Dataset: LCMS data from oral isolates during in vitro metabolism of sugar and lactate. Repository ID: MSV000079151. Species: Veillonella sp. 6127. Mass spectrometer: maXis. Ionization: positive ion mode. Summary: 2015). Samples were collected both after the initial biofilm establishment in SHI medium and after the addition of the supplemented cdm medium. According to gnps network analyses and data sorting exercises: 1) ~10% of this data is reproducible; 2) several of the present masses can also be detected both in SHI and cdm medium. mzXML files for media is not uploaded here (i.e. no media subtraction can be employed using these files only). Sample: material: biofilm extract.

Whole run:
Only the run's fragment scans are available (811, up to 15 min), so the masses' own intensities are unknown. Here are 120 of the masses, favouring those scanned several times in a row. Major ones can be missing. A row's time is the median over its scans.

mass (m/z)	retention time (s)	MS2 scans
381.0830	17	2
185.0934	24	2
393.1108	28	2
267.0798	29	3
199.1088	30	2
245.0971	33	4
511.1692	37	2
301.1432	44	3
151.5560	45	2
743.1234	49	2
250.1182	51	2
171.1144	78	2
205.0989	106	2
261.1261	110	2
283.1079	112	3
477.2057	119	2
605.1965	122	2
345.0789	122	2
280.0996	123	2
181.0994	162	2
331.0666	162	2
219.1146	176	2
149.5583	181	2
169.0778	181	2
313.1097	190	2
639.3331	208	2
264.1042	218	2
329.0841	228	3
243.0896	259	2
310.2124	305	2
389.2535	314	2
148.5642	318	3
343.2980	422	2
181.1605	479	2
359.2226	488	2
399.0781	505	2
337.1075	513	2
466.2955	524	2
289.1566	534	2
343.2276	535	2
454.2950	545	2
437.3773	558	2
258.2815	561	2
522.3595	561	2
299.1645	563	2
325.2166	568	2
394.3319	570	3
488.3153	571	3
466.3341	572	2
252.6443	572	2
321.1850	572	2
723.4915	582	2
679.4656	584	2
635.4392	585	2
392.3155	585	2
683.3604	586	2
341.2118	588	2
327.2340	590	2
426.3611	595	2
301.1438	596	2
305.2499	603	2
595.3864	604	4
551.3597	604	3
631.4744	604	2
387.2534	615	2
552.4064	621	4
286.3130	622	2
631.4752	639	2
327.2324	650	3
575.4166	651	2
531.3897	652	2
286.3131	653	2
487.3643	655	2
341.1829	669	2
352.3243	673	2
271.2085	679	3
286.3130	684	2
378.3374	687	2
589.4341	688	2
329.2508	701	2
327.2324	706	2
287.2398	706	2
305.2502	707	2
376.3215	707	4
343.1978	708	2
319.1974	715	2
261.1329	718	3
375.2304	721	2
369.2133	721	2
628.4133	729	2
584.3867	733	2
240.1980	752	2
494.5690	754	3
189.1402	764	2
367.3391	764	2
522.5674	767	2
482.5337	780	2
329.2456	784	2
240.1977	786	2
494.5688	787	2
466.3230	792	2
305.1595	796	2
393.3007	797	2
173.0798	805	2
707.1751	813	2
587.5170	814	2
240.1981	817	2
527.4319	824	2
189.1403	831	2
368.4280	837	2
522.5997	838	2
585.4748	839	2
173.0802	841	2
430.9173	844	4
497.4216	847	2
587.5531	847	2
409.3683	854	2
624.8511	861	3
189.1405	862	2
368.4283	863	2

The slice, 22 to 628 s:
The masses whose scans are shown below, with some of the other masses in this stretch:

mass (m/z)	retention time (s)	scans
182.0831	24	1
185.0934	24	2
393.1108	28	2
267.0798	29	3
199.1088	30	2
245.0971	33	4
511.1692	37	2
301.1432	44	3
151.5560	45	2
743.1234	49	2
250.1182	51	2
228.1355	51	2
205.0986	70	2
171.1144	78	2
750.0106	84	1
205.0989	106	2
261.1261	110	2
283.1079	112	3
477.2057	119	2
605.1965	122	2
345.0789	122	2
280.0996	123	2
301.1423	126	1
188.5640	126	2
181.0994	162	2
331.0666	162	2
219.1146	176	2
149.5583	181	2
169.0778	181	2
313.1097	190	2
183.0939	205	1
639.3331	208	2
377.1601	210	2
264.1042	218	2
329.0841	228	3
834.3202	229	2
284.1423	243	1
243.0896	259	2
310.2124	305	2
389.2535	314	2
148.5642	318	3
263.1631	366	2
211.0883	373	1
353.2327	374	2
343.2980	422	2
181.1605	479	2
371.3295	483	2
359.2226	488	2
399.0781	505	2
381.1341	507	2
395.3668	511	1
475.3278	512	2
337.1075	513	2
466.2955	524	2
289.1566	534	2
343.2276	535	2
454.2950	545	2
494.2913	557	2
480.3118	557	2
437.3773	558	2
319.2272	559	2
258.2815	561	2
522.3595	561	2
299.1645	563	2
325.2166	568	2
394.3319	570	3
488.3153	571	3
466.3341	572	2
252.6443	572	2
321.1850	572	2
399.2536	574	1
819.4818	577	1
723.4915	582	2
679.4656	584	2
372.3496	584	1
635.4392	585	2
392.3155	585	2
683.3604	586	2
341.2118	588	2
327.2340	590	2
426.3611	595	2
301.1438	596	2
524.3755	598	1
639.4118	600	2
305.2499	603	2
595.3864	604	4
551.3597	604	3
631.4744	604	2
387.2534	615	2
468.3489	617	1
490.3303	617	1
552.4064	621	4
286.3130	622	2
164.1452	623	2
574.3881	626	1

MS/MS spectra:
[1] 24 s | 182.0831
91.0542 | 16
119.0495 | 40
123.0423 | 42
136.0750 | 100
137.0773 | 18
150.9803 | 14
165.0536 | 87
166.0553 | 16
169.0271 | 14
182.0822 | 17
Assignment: Composition C9H12NO3+; not identified further.
Candidates for C9H11NO3 [M+H]+, with the chance of each: Tyrosine, NC(Cc1ccc(O)cc1)C(=O)O: 0.35; o-Tyrosine, NC(Cc1ccccc1O)C(=O)O: 0.06; 3-Hydroxyphenylalanine, NC(Cc1cccc(O)c1)C(=O)O: 0.04; none of these: 0.55
Peak formulas, by exact mass: 182.0822 C9H12NO3+ (precursor); 165.0536 C9H9O3+; 136.0750 C8H10NO+; 123.0423 C7H7O2+; 119.0495 C8H7O+; 91.0542 C7H7+

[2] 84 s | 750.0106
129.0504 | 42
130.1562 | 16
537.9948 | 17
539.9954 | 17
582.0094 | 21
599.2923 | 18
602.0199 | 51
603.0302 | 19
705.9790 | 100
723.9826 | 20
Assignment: Not annotated.

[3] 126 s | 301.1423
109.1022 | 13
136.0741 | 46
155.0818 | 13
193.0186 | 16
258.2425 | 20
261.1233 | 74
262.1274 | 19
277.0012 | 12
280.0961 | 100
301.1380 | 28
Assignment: Precursor loses C6H10O4 to 155.0818. By mass alone: 109.1022 C8H13+.

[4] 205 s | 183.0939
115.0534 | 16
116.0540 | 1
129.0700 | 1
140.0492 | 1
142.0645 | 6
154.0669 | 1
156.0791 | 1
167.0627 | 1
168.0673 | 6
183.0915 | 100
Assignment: Composition C12H11N2+; not identified further. Class: Harmala alkaloids.
Peak formulas, by exact mass: 183.0915 C12H11N2+ (precursor); 156.0791 C11H10N+; 142.0645 C10H8N+; 140.0492 C10H6N+; 129.0700 C10H9+; 115.0534 C9H7+

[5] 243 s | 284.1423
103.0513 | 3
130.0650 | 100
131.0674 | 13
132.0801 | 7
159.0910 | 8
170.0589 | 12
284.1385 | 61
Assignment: cyclo(L-Trp-L-Pro), O=C1NC(Cc2c[nH]c3ccccc23)C(=O)N2CCCC12 or a close isomer (C16H17N3O2, [M+H]+). Class: Carboxylic acids and derivatives.
Peak formulas, by exact mass: 284.1385 C16H18N3O2+ (precursor); 170.0589 C11H8NO+; 159.0910 C10H11N2+; 132.0801 C9H10N+; 130.0650 C9H8N+

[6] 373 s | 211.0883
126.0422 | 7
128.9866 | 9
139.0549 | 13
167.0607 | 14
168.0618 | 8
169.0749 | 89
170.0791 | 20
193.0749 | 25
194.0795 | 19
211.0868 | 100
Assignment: C13H11N2O+; most likely C13H10N2O as [M+H]+. No structure assigned.
Candidates for C13H10N2O [M+H]+, with the chance of each: 1-acetyl beta carboline, CC(=O)c1nccc2c1[nH]c1ccccc12: 0.35; none of these: 0.65
Peak formulas, by exact mass: 211.0868 C13H11N2O+ (precursor); 193.0749 C13H9N2+; 169.0749 C11H9N2+; 167.0607 C11H7N2+; 139.0549 C11H7+

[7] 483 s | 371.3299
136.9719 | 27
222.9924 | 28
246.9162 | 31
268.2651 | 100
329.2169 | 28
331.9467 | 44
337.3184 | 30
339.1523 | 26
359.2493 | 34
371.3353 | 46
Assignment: Best ion formula, uncertain: C21H43N2O3+. This scan alone may not settle the call. Much of the strong signal is not assigned to this ion.

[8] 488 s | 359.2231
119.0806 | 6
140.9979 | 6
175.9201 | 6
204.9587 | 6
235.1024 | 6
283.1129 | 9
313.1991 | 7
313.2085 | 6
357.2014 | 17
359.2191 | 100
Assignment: Best ion formula, uncertain: C20H32NaO4+. This scan alone may not settle the call.

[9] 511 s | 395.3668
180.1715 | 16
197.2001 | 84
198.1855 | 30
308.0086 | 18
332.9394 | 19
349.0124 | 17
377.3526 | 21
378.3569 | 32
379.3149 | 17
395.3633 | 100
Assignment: Precursor loses H2O to 377.3526. Ranked ion formulas (unconfirmed): C24H47N2O2+, score 0.60. Top candidate: [M+H]+ of C24H46N2O2. Under C24H47N2O2+: assigned ions: 377.3526 C24H45N2O+, 198.1855 C12H24NO+, 197.2001 C12H25N2+.

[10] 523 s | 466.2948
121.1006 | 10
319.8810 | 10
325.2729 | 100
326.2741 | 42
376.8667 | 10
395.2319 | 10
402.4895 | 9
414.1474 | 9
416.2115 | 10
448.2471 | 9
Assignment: Lipid: LPE 17:1 (C22H44NO7P, [M+H]+).
Peak formulas, by exact mass: 395.2319 C22H36O4P+; 325.2729 C20H37O3+; 121.1006 C9H13+

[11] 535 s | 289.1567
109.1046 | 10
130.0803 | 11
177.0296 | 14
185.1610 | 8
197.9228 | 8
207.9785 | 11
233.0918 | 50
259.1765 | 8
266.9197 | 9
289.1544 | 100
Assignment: Best ion formula, uncertain: C12H27NaO4P+. This scan alone may not settle the call.

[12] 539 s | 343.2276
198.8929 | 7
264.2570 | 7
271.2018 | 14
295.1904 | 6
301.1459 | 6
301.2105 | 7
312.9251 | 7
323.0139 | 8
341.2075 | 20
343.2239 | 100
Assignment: Best ion formula, uncertain: C20H32NaO3+. This ion alone may not settle the call.

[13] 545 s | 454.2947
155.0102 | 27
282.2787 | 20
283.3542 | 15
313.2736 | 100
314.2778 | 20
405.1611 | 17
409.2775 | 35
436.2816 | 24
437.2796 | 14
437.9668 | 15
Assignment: LPE 16:0, C21H44NO7P, [M+H]+; lysophosphatidylethanolamine by its class-specific fragments.
Peak formulas, by exact mass: 436.2816 C21H43NO6P+; 313.2736 C19H37O3+; 282.2787 C18H36NO+; 155.0102 C3H8O5P+

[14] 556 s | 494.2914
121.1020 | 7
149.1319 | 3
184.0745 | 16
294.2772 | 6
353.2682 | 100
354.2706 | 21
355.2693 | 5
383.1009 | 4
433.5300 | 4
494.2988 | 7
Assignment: Best ion formula, uncertain: C23H45NO8P+.
Peak formulas, by exact mass: 353.2682 C21H37O4+; 294.2772 C19H36NO+; 121.1020 C9H13+

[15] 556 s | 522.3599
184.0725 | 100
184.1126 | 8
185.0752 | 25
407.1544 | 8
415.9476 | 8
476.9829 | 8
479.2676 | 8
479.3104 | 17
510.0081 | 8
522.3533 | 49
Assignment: Best ion formula, uncertain: C26H53NO7P+.
Peak formulas, by exact mass: 522.3533 C26H53NO7P+ (precursor); 479.3104 C24H48O7P+; 184.1126 C13H14N+; 184.0725 C5H15NO4P+

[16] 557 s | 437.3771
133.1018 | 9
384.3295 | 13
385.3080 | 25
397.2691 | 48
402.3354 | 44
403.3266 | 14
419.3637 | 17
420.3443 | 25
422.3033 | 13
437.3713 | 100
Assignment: Precursor loses NH3 to 420.3443, H2O to 419.3637, H2O + NH3 to 402.3354.

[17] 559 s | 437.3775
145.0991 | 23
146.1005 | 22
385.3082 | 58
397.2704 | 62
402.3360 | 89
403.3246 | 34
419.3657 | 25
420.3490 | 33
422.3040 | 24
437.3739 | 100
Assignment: Precursor loses NH3 to 420.3490, H2O to 419.3657, H2O + NH3 to 402.3360.

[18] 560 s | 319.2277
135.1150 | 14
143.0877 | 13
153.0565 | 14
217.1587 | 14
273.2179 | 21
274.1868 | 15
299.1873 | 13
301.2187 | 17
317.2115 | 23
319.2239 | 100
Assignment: Composition C20H31O3+; not identified further. Much of the strong signal is not assigned to this ion.

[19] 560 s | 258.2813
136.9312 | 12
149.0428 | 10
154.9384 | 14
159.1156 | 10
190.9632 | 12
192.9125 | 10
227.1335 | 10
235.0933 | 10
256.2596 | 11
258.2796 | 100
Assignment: Best ion formula, uncertain: C16H36NO+. This scan alone may not settle the call.

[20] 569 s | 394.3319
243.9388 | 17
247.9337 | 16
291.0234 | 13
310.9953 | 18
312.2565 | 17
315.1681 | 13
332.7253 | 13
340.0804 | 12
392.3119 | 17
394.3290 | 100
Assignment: Best ion formula, uncertain: C22H45NNaO3+. This ion alone may not settle the call. Much of the strong signal is not assigned to this ion.

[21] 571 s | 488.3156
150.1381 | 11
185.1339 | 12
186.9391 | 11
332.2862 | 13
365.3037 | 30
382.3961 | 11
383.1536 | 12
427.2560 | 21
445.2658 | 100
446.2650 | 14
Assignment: A weak lead: LPE O-18:1, C23H48NO6P, [M+Na]+. This scan alone may not settle the call.
Peak formulas, by exact mass: 446.2650 C20H42NNaO6P+; 445.2658 C21H43NaO6P+; 427.2560 C21H41NaO5P+; 365.3037 C21H42NaO3+; 185.1339 C14H17+

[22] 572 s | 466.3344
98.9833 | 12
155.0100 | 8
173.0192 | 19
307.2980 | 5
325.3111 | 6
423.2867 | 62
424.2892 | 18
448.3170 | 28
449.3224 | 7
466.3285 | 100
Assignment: Comes out with scan 21, and the two masses fit one molecule, C23H48NO6P, as [M+Na]+ there and [M+H]+ here. That would make the ion C23H49NO6P+.
Peak formulas, by exact mass: 466.3285 C23H49NO6P+ (precursor); 448.3170 C23H47NO5P+; 423.2867 C21H44O6P+; 325.3111 C21H41O2+; 307.2980 C21H39O+; 173.0192 C3H10O6P+; 155.0100 C3H8O5P+; 98.9833 H4O4P+

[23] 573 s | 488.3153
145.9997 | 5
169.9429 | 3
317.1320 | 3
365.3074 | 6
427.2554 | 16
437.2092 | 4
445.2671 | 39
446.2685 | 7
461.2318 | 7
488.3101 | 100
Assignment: A weak lead: LPE O-18:1, C23H48NO6P, [M+Na]+.
Peak formulas, by exact mass: 488.3101 C23H48NNaO6P+ (precursor); 445.2671 C21H43NaO6P+; 427.2554 C21H41NaO5P+; 145.9997 C4H5NO3P+

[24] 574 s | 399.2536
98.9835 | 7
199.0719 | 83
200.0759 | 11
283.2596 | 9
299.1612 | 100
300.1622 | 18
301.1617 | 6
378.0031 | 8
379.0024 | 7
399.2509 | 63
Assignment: C18H40O7P+; most likely C18H39O7P as [M+H]+. No structure assigned. Class: Organic phosphoric acids and derivatives. This scan alone may not settle the call.
Candidates for C18H39O7P [M+H]+, with the chance of each: Tri(butoxyethyl)phosphate, CCCCOCCOP(=O)(OCCOCCCC)OCCOCCCC: 0.46; tris[1-(2-methylpropoxy)ethyl] phosphate, CC(C)COC(C)OP(=O)(OC(C)OCC(C)C)OC(C)OCC(C)C: 0.04; none of these: 0.50
Peak formulas, by exact mass: 399.2509 C18H40O7P+ (precursor); 299.1612 C12H28O6P+; 199.0719 C6H16O5P+; 98.9835 H4O4P+

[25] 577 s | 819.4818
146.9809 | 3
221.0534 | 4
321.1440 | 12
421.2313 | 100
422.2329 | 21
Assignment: Comes out with scan 24, and together they fit one molecule, C18H39O7P, as [M+H]+ there and [2M+Na]+ here. The ion is then C36H78NaO14P2+.

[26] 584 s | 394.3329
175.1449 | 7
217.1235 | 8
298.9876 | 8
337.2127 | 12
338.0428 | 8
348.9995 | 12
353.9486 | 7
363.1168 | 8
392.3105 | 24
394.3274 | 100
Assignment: Composition C22H45NNaO3+; not identified further. This ion alone may not settle the call.

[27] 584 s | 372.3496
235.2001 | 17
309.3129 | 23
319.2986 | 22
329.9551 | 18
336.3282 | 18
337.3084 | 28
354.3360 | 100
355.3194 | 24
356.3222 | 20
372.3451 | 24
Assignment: Composition C22H46NO3+; not identified further.
Candidates for C22H42O3 [M+NH4]+, with the chance of each: 18-[(2R,3S)-3-ethyloxiran-2-yl]octadecanoic acid, CCC1OC1CCCCCCCCCCCCCCCCCC(=O)O: 0.08; 4-oxo-docosanoic acid, CCCCCCCCCCCCCCCCCCC(=O)CCC(=O)O: 0.04; 12-(3-octyloxiran-2-yl)dodecanoic acid, CCCCCCCCC1OC1CCCCCCCCCCCC(=O)O: 0.04; none of these: 0.84
Peak formulas, by exact mass: 372.3451 C22H46NO3+ (precursor); 355.3194 C22H43O3+; 354.3360 C22H44NO2+; 337.3084 C22H41O2+; 336.3282 C22H42NO+; 319.2986 C22H39O+; 309.3129 C21H41O+

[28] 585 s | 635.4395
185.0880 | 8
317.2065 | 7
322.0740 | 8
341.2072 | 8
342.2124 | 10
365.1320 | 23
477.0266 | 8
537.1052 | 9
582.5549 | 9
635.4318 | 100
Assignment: Unassigned.

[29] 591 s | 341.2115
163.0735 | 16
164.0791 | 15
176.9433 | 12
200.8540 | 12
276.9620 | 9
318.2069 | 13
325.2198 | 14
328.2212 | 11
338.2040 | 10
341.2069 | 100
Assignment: Best ion formula, uncertain: C22H29O3+. This scan alone may not settle the call.

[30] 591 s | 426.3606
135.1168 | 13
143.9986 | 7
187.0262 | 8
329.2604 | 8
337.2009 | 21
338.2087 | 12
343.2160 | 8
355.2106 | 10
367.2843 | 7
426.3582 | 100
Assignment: Precursor loses C3H9N to 367.2843.

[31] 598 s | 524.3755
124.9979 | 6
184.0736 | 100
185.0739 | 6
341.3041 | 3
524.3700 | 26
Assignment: Composition C26H55NO7P+; not identified further.
Peak formulas, by exact mass: 524.3700 C26H55NO7P+ (precursor); 124.9979 C2H6O4P+

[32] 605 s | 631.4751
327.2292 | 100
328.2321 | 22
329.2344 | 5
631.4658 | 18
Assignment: Best ion formula, uncertain: C40H64NaO4+.

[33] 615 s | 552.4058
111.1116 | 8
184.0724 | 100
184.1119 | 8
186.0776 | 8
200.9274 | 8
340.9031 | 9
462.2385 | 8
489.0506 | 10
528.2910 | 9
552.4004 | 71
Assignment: Best ion formula, uncertain: C28H59NO7P+.
Peak formulas, by exact mass: 552.4004 C28H59NO7P+ (precursor); 184.1119 C13H14N+; 184.0724 C5H15NO4P+

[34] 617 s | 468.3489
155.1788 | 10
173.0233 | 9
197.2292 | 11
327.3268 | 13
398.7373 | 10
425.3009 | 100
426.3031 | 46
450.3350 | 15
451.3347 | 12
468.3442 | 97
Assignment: A weak lead: LPE O-18:0, C23H50NO6P, [M+H]+. This scan alone may not settle the call.
Peak formulas, by exact mass: 450.3350 C23H49NO5P+; 425.3009 C21H46O6P+; 327.3268 C21H43O2+; 155.1788 C11H23+

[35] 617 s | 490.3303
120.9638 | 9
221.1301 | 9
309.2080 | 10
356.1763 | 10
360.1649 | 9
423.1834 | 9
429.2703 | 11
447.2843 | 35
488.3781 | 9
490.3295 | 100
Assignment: Appears at about the same time as scan 34, and together they fit one molecule, C23H50NO6P, as [M+H]+ there and [M+Na]+ here. So this ion is probably C23H50NNaO6P+.

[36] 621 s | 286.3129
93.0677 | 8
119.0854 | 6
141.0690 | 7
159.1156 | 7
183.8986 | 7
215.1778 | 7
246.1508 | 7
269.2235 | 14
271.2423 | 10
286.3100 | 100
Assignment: Best ion formula, uncertain: C18H40NO+. This scan alone may not settle the call.

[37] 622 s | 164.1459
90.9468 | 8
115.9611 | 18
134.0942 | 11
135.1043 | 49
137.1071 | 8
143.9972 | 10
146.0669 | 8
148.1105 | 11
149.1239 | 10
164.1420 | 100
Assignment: Best ion formula, uncertain: C11H18N+. This scan alone may not settle the call.

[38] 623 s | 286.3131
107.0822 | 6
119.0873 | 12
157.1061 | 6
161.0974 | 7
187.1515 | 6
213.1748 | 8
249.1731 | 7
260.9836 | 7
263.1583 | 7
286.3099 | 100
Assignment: Best ion formula, uncertain: C18H40NO+. This scan alone may not settle the call.

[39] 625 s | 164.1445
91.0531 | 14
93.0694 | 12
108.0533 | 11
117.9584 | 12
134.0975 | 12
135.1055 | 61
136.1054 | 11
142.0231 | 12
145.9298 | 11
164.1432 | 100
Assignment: C11H18N+; most likely C11H17N as [M+H]+. No structure assigned.
Candidates for C11H17N [M+H]+, with the chance of each: 2,6-dipropylpyridine, CCCc1cccc(CCC)n1: 0.13; 3-ethyl-6-ethylidene-4-methylcyclohex-2-en-1-imine, CC=C1CC(C)C(CC)=CC1=N: 0.04; none of these: 0.83
Peak formulas, by exact mass: 164.1432 C11H18N+ (precursor); 134.0975 C9H12N+; 93.0694 C7H9+; 91.0531 C7H7+

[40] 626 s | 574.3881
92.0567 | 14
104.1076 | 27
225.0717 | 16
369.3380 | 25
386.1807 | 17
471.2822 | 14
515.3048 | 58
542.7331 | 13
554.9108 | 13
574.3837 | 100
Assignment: Best ion formula, uncertain: C28H58NNaO7P+. This scan alone may not settle the call.

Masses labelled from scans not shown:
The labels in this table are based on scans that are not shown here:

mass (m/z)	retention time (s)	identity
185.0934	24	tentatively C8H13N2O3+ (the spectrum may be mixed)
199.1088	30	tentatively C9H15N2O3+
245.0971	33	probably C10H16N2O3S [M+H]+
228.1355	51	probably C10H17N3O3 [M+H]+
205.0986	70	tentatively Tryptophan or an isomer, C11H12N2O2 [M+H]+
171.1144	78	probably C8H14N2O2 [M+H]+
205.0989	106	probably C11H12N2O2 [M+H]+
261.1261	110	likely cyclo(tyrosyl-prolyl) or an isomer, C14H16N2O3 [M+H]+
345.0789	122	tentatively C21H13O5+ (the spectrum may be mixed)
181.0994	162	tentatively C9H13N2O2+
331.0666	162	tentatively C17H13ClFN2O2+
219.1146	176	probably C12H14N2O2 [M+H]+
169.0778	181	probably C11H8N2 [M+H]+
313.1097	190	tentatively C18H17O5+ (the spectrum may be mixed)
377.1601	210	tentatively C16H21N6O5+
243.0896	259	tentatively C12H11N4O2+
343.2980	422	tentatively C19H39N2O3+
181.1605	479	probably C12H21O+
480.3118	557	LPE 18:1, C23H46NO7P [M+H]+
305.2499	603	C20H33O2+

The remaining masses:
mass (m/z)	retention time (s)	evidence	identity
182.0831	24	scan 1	C9H12NO3+
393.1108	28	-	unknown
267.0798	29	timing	probably [M+Na]+ of the molecule that gives 245.0971 (C10H16N2O3S)
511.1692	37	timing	probably [2M+Na]+ of the molecule that gives 245.0971 (C10H16N2O3S)
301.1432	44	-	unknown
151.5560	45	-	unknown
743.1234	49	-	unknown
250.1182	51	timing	probably [M+Na]+ of the molecule that gives 228.1355 (C10H17N3O3)
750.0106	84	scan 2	unknown
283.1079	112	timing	probably [M+Na]+ of the molecule that gives 261.1261 (likely cyclo(tyrosyl-prolyl) or an isomer)
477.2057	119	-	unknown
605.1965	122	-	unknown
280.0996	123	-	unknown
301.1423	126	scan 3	unknown
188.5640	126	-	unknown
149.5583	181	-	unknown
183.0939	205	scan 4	C12H11N2+
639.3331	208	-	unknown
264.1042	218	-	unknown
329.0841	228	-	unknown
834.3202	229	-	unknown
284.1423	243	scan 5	cyclo(L-Trp-L-Pro) or an isomer, C16H17N3O2 [M+H]+
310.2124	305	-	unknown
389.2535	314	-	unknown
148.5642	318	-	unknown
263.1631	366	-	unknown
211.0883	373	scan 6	probably C13H10N2O [M+H]+
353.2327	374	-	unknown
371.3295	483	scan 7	tentatively C21H43N2O3+ (the spectrum may be mixed)
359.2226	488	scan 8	tentatively C20H32NaO4+
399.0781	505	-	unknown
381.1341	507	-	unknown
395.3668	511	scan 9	unknown
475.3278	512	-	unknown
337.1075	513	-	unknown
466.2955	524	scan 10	LPE 17:1, C22H44NO7P [M+H]+
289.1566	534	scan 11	tentatively C12H27NaO4P+
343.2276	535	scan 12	tentatively C20H32NaO3+
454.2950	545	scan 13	LPE 16:0, C21H44NO7P [M+H]+
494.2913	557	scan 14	tentatively C23H45NO8P+
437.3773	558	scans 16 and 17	unknown
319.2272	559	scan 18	probably C20H31O3+ (the spectrum may be mixed)
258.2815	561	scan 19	tentatively C16H36NO+
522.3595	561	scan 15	tentatively C26H53NO7P+
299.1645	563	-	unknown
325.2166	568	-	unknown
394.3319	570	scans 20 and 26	tentatively C22H45NNaO3+ (the spectrum may be mixed)
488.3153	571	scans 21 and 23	tentatively LPE O-18:1, C23H48NO6P [M+Na]+
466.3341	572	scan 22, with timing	probably [M+H]+ of the molecule that gives 488.3153 (tentatively LPE O-18:1)
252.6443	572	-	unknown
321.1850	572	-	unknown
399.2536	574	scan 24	probably C18H39O7P [M+H]+
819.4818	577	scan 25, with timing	probably [2M+Na]+ of the molecule that gives 399.2536 (C18H39O7P)
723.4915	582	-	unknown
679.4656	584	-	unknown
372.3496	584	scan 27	C22H46NO3+
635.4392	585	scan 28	unknown
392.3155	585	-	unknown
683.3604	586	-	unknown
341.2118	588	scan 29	tentatively C22H29O3+
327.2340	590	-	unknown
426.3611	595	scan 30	unknown
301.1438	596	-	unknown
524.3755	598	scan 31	C26H55NO7P+
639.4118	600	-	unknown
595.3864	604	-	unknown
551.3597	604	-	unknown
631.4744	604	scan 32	tentatively C40H64NaO4+
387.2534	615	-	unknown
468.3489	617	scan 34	tentatively LPE O-18:0, C23H50NO6P [M+H]+
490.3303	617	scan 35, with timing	probably [M+Na]+ of the molecule that gives 468.3489 (tentatively LPE O-18:0)
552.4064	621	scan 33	tentatively C28H59NO7P+
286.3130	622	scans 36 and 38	tentatively C18H40NO+
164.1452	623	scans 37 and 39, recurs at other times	probably C11H17N [M+H]+ (perhaps background, or a peak's tail)
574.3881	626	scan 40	tentatively C28H58NNaO7P+

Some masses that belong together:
- At 33 s, 3 masses probably come from one molecule, C10H16N2O3S: 245.0971 [M+H]+, 267.0798 [M+Na]+ and 511.1692 [2M+Na]+.
- At 51 s, 2 masses probably come from one molecule, C10H17N3O3: 228.1355 [M+H]+ and 250.1182 [M+Na]+.
- At 110 s, 2 masses probably come from one molecule, likely cyclo(tyrosyl-prolyl) or an isomer (C14H16N2O3): 261.1261 [M+H]+ and 283.1079 [M+Na]+.
- At 571 s, 2 masses probably come from one molecule, tentatively LPE O-18:1 (C23H48NO6P): 488.3153 [M+Na]+ and 466.3341 [M+H]+.
- At 574 s, 2 masses probably come from one molecule, C18H39O7P: 399.2536 [M+H]+ and 819.4818 [2M+Na]+.
- At 617 s, 2 masses probably come from one molecule, tentatively LPE O-18:0 (C23H50NO6P): 468.3489 [M+H]+ and 490.3303 [M+Na]+.